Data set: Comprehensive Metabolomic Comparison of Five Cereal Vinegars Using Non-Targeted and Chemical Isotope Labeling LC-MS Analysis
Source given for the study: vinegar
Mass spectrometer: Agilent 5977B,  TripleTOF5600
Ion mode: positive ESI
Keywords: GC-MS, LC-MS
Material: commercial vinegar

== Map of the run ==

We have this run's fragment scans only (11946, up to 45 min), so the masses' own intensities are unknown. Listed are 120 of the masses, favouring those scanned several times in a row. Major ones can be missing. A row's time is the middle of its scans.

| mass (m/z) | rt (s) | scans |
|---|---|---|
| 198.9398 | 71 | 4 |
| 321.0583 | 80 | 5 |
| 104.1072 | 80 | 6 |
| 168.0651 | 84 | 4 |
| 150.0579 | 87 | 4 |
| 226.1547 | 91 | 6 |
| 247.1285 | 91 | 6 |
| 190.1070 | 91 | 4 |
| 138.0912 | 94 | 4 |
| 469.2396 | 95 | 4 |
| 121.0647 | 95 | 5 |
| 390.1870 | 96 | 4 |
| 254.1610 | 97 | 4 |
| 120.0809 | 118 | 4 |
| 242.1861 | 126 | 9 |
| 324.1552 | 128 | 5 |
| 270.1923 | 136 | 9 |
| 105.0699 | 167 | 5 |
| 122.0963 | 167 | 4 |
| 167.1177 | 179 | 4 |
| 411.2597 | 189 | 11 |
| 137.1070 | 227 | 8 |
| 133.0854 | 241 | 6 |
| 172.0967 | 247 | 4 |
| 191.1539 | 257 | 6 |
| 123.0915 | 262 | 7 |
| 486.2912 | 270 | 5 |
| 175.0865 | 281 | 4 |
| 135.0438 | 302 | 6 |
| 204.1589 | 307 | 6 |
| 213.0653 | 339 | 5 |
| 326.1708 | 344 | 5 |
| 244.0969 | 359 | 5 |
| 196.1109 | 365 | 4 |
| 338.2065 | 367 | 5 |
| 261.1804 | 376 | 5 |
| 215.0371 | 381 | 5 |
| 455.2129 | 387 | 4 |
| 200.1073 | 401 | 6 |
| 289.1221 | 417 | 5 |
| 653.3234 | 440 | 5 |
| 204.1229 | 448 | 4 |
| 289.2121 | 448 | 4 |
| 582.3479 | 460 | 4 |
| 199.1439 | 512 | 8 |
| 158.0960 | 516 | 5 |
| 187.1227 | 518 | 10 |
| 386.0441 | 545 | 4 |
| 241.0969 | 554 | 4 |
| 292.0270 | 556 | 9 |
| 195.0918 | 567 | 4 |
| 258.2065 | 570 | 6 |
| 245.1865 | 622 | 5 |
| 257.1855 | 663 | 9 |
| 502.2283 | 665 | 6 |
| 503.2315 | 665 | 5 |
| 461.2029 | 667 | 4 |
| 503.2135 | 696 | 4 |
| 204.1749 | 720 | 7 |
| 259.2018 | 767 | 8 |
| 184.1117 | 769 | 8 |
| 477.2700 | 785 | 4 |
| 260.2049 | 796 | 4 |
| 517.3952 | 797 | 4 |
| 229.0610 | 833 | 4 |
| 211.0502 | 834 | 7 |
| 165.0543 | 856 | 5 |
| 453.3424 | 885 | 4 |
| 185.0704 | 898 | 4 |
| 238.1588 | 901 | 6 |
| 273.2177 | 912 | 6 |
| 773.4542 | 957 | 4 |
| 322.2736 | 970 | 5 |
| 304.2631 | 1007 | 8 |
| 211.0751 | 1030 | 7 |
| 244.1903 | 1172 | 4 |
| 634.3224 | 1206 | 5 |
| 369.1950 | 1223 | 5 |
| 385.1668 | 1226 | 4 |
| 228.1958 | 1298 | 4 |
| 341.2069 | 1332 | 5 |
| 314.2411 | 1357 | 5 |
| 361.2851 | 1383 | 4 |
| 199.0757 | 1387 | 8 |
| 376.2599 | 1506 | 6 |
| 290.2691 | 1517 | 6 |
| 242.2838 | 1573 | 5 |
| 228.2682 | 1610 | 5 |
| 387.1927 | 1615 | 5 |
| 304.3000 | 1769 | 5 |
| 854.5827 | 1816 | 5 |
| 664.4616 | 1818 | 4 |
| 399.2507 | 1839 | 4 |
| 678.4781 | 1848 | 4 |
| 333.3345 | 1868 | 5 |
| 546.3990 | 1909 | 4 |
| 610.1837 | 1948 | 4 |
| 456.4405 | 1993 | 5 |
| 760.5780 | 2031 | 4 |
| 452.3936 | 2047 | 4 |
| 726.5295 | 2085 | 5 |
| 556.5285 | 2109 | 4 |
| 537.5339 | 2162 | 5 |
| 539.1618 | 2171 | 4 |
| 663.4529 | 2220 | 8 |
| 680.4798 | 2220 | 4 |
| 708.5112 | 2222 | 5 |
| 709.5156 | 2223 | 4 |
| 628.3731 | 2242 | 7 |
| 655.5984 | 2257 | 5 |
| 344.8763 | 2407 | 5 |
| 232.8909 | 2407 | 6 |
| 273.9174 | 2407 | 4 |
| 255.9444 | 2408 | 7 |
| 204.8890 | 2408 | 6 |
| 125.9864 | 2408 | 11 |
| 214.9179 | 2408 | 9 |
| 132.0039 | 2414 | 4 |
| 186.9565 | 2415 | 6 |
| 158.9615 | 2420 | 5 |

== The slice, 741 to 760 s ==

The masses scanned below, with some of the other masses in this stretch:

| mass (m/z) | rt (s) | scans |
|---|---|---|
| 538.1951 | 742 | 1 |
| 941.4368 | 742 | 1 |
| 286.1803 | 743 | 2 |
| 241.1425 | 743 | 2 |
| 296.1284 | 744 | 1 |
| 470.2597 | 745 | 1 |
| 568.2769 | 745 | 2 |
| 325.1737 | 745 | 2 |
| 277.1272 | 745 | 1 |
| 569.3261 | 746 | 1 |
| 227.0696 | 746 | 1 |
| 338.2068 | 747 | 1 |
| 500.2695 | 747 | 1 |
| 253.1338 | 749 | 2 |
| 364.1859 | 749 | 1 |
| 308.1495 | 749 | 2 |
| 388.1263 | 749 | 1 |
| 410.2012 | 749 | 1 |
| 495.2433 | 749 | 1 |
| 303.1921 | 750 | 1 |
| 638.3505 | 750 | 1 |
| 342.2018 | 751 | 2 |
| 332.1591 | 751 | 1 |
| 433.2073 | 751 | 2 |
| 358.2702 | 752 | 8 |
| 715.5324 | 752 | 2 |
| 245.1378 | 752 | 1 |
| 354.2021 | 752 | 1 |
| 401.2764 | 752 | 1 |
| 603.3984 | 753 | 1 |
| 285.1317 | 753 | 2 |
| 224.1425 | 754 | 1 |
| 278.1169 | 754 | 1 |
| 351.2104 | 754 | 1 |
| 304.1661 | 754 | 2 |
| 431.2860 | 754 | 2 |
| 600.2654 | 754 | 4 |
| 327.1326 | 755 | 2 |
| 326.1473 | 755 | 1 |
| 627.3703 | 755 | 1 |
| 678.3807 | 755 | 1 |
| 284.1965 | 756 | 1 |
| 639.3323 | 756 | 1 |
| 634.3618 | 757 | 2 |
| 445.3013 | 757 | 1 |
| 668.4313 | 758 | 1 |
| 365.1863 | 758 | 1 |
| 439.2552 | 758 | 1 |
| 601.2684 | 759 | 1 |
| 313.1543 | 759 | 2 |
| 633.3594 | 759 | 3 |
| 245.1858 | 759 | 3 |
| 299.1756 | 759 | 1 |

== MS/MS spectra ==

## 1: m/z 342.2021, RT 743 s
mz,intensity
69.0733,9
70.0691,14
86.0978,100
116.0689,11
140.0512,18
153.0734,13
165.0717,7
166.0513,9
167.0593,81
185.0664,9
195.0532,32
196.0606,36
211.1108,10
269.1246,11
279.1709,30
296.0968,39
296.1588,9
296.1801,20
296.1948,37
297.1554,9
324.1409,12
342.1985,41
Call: Ion formula probably C16H28N3O5+. This spectrum alone may not be enough to confirm it. Confidence 0.67.
Fragment ions: 279.1709 C15H23N2O3+ (CH5NO2 lost); 269.1246 C13H19NO5+•; 196.0606 C9H10NO4+; 195.0532 C9H9NO4+•; 167.0593 C8H9NO3+•; 166.0513 C8H8NO3+; 86.0978 C5H12N+

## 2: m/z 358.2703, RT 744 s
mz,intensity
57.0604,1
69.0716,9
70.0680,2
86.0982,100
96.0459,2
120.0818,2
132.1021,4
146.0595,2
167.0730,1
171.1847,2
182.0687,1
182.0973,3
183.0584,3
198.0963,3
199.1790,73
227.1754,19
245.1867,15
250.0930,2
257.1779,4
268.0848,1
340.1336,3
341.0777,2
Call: Ion formula probably C18H36N3O4+. This spectrum alone may not be enough to confirm it.

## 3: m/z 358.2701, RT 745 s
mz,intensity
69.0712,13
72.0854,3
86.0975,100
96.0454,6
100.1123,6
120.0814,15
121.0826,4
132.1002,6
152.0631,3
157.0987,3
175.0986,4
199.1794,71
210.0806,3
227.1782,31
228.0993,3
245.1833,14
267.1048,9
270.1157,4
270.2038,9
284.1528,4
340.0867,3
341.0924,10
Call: Fragments with one fitting formula: 120.0814 C8H10N+, 100.1123 C6H14N+, 96.0454 C5H6NO+, 86.0975 C5H12N+, 69.0712 C5H9+. Possible markers: 86.0975 (leucine or isoleucine immonium).

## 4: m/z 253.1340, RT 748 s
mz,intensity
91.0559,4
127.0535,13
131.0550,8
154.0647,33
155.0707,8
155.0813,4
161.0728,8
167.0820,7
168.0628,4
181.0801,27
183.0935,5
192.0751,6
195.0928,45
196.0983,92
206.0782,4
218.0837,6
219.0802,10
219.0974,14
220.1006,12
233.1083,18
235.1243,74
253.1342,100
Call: Ion C16H17N2O+, likely [M+H]+ of C16H16N2O; structure open. This scan alone may not settle the call. Confidence 0.88.
Fragment ions: 253.1342 C16H17N2O+ (precursor); 235.1243 C16H15N2+ (H2O lost); 220.1006 C15H12N2+•; 195.0928 C13H11N2+ (C3H6O lost); 183.0935 C12H11N2+ (C4H6O lost); 154.0647 C11H8N+ (C5H9NO lost); 127.0535 C10H7+

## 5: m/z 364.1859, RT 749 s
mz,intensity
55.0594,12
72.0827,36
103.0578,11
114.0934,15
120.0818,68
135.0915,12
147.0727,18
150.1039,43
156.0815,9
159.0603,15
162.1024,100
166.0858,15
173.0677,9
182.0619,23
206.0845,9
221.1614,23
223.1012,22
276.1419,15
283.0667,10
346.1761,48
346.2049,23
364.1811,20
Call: Mass differences fit H2O to 346.1761. Fragments with one fitting formula: 162.1024 C9H12N3+, 156.0815 C11H10N+, 135.0915 C8H11N2+, 120.0818 C8H10N+. Possible markers: 120.0818 (phenylalanine immonium).

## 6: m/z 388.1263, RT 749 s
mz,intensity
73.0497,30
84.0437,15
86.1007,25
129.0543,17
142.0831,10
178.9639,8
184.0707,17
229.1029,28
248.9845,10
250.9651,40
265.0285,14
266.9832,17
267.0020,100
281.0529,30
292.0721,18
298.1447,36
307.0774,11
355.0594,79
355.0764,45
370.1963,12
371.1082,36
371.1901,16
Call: Unknown.

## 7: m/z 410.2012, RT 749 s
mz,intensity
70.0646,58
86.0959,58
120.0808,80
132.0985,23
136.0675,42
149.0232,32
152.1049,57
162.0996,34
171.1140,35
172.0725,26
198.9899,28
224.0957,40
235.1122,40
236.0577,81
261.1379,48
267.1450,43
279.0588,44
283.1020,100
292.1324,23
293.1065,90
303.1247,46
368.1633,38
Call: Mass differences fit C12H20O10 to 86.0959. Fragments with one fitting formula: 120.0808 C8H10N+, 86.0959 C5H12N+, 70.0646 C4H8N+. Possible markers: 120.0808 (phenylalanine immonium), 86.0959 (leucine or isoleucine immonium), 70.0646 (proline immonium).

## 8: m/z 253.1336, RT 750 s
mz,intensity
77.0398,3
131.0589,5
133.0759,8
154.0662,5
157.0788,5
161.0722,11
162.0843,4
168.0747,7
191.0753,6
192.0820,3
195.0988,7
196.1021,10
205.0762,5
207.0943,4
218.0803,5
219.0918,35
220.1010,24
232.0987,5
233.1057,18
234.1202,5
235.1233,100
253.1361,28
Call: Ion C16H17N2O+, likely [M+H]+ of C16H16N2O; structure open. Confidence 0.89.
Fragment ions: 253.1361 C16H17N2O+ (precursor); 235.1233 C16H15N2+ (H2O lost); 220.1010 C15H12N2+•; 219.0918 C15H11N2+; 205.0762 C14H9N2+; 161.0722 C9H9N2O+ (C7H8 lost); 154.0662 C11H8N+ (C5H9NO lost); 133.0759 C8H9N2+

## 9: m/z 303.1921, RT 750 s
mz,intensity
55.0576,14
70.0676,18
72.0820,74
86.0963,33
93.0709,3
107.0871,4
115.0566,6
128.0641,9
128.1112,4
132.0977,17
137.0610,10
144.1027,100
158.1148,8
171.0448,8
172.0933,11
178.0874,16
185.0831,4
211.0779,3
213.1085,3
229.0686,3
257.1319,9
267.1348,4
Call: Ion formula probably C14H27N2O5+. Confidence 0.61. Likely class: Carboxylic acids and derivatives.
Fragment ions: 144.1027 C7H14NO2+; 137.0610 C8H9O2+; 86.0963 C5H12N+; 72.0820 C4H10N+

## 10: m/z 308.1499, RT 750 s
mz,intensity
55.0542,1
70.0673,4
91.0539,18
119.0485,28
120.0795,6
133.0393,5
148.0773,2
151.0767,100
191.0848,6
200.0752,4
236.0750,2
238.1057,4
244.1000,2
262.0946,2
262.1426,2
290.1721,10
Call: Fragments with one fitting formula: 151.0767 C9H11O2+, 91.0539 C7H7+. Possible markers: 91.0539 (benzyl or tropylium).

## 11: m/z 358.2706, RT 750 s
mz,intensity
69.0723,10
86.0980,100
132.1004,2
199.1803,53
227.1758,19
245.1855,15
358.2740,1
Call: The ion is C18H36N3O4+. Some main peaks are unassigned, so the spectrum may be mixed.

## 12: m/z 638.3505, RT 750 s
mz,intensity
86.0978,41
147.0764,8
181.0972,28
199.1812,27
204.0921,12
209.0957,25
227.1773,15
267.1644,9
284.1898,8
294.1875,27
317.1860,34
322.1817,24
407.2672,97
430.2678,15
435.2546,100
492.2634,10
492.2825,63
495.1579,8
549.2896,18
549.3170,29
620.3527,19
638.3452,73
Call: Fragments with one fitting formula: 147.0764 C5H11N2O3+, 86.0978 C5H12N+. Possible markers: 86.0978 (leucine or isoleucine immonium).

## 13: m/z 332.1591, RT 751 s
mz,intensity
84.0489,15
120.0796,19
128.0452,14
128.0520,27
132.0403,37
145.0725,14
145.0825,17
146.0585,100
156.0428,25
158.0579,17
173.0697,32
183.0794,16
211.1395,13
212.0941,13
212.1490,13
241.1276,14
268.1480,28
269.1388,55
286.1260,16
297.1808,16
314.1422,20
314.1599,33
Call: No confident match or formula.

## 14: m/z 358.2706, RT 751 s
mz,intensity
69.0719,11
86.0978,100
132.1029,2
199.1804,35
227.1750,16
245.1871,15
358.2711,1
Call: Ion C18H36N3O4+, likely [M+H]+ of C18H35N3O4; structure open. Confidence 0.98.
Fragment ions: 358.2711 C18H36N3O4+ (precursor); 245.1871 C12H25N2O3+; 227.1750 C12H23N2O2+; 199.1804 C11H23N2O+; 86.0978 C5H12N+
Candidates for C18H35N3O4 [M+H]+, with the chance of each: Leu-leu-leu, CC(C)CC(N)C(=O)NC(CC(C)C)C(=O)NC(CC(C)C)C(=O)O, p=15%; Ile-Ile-Ile, CCC(C)C(N)C(=O)NC(C(=O)NC(C(=O)O)C(C)CC)C(C)CC, p=4%; something else, p=81%

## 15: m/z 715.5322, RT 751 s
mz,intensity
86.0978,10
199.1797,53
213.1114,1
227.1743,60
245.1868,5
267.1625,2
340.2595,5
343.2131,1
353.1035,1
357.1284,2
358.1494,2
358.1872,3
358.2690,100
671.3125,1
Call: The ion is C36H71N6O8+. Confidence 0.97.
Fragment ions: 340.2595 C18H34N3O3+; 245.1868 C12H25N2O3+; 86.0978 C5H12N+

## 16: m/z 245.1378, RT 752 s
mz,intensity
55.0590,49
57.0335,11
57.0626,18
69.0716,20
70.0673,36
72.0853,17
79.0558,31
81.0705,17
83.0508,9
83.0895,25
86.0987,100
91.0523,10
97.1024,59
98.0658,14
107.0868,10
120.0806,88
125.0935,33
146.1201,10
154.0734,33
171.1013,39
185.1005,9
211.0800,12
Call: Fragments with one fitting formula: 120.0806 C8H10N+, 107.0868 C8H11+, 97.1024 C7H13+, 81.0705 C6H9+, 57.0335 C3H5O+. Possible markers: 120.0806 (phenylalanine immonium).

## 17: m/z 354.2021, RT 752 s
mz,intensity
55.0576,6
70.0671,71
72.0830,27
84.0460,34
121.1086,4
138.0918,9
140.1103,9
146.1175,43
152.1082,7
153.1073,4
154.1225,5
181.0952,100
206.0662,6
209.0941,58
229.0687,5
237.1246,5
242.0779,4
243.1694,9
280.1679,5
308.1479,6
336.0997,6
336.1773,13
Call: Ion C17H28N3O5+, likely [M+H]+ of C17H27N3O5; structure open. Confidence 0.71.
Fragment ions: 308.1479 C16H22NO5+ (CH6N2 lost); 243.1694 C12H23N2O3+; 237.1246 C12H17N2O3+; 209.0941 C10H13N2O3+; 154.1225 C9H16NO+; 152.1082 C9H14NO+; 146.1175 C7H16NO2+; 138.0918 C8H12NO+

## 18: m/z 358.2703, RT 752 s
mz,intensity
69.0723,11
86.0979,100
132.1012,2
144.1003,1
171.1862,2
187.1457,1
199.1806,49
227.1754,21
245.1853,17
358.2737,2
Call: The ion is C18H36N3O4+.

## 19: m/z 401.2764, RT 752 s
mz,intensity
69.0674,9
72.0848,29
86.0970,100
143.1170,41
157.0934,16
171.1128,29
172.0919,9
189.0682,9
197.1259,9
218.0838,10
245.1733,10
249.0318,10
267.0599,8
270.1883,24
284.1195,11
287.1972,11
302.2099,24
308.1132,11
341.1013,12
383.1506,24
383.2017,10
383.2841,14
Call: Fragments with one fitting formula: 86.0970 C5H12N+. Possible markers: 86.0970 (leucine or isoleucine immonium).

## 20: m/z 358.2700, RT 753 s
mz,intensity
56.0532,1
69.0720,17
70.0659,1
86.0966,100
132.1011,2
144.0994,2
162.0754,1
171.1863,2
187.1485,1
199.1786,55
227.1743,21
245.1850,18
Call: Ion C18H36N3O4+, likely [M+H]+ of C18H35N3O4; structure open. Confidence 0.98.
Fragment ions: 245.1850 C12H25N2O3+; 86.0966 C5H12N+
Candidates for C18H35N3O4 [M+H]+, with the chance of each: Leu-leu-leu, CC(C)CC(N)C(=O)NC(CC(C)C)C(=O)NC(CC(C)C)C(=O)O, p=15%; Ile-Ile-Ile, CCC(C)C(N)C(=O)NC(C(=O)NC(C(=O)O)C(C)CC)C(C)CC, p=4%; something else, p=81%

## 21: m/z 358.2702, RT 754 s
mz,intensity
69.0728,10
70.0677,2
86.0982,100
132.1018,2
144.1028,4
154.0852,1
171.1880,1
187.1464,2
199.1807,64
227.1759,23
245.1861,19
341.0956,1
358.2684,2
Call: The ion is C18H36N3O4+. Confidence 1.00.
Fragment ions: 358.2684 C18H36N3O4+ (precursor); 245.1861 C12H25N2O3+; 227.1759 C12H23N2O2+; 199.1807 C11H23N2O+; 144.1028 C7H14NO2+

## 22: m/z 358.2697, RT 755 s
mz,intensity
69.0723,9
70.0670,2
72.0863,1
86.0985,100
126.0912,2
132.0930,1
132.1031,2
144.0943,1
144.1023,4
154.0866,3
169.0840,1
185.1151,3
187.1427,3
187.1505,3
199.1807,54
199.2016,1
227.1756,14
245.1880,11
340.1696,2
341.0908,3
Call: The ion is C18H36N3O4+. Some main peaks are unassigned, so the spectrum may be mixed.

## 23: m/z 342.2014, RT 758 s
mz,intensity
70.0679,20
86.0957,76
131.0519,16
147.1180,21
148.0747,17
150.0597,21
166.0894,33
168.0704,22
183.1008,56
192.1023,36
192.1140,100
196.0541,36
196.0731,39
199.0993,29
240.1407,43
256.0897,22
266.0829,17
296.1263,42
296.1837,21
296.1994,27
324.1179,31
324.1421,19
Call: Ion formula probably C16H28N3O5+. This spectrum alone may not be enough to confirm it. Confidence 0.65.
Fragment ions: 296.1994 C15H26N3O3+ (CH2O2 lost); 199.0993 C13H13NO+•; 196.0731 C8H10N3O3+; 192.1140 C10H14N3O+; 192.1023 C11H14NO2+; 147.1180 C11H15+; 86.0957 C5H12N+

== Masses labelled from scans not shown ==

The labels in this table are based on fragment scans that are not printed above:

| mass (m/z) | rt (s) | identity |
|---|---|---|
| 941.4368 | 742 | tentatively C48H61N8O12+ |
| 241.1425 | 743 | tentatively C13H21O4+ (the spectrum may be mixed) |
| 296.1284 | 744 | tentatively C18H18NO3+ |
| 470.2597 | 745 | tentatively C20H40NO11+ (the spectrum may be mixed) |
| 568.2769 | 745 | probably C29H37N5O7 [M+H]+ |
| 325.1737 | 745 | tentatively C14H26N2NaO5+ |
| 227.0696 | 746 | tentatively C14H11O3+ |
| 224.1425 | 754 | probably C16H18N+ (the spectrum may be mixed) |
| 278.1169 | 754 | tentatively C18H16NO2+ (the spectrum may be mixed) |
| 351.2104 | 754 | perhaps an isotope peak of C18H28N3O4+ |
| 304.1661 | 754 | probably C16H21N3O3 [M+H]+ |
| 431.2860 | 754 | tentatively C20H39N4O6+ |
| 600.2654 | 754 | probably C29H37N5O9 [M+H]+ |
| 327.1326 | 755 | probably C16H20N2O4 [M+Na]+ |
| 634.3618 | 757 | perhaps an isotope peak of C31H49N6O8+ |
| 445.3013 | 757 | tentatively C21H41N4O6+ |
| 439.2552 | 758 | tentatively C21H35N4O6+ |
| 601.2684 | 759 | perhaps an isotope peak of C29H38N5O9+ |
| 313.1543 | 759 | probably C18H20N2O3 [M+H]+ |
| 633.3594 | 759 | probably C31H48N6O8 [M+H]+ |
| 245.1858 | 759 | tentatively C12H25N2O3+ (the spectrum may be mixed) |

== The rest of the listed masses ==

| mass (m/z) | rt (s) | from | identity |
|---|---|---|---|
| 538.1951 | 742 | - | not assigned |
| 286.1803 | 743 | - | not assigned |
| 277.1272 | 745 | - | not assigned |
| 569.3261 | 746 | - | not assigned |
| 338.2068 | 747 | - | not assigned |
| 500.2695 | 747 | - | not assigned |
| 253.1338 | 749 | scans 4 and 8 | probably C16H16N2O [M+H]+ |
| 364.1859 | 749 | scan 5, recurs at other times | not assigned (perhaps background, or a peak's tail) |
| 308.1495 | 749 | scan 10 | not assigned |
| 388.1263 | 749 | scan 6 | not assigned |
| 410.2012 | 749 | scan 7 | not assigned |
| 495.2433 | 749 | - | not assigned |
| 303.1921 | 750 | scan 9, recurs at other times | tentatively C14H27N2O5+ (perhaps background, or a peak's tail) |
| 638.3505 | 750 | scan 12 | not assigned |
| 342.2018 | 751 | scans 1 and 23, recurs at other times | tentatively C16H28N3O5+ (perhaps background, or a peak's tail) |
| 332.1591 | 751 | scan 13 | not assigned |
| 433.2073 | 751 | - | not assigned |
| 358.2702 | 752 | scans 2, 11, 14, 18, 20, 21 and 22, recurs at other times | probably C18H35N3O4 [M+H]+ (perhaps background, or a peak's tail) |
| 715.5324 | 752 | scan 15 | C36H71N6O8+ |
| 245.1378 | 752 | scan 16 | not assigned |
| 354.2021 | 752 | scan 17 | probably C17H27N3O5 [M+H]+ |
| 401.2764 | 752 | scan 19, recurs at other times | not assigned (perhaps background, or a peak's tail) |
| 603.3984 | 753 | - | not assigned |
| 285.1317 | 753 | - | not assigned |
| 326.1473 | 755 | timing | probably [M+Na]+ of the molecule that gives 304.1661 (C16H21N3O3) |
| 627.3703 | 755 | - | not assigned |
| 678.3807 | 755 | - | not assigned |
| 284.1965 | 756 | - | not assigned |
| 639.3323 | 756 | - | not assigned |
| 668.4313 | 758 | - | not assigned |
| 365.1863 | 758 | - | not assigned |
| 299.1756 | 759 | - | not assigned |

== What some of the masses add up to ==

- At 754 s, 2 masses probably come from one molecule, C16H21N3O3: 304.1661 [M+H]+ and 326.1473 [M+Na]+.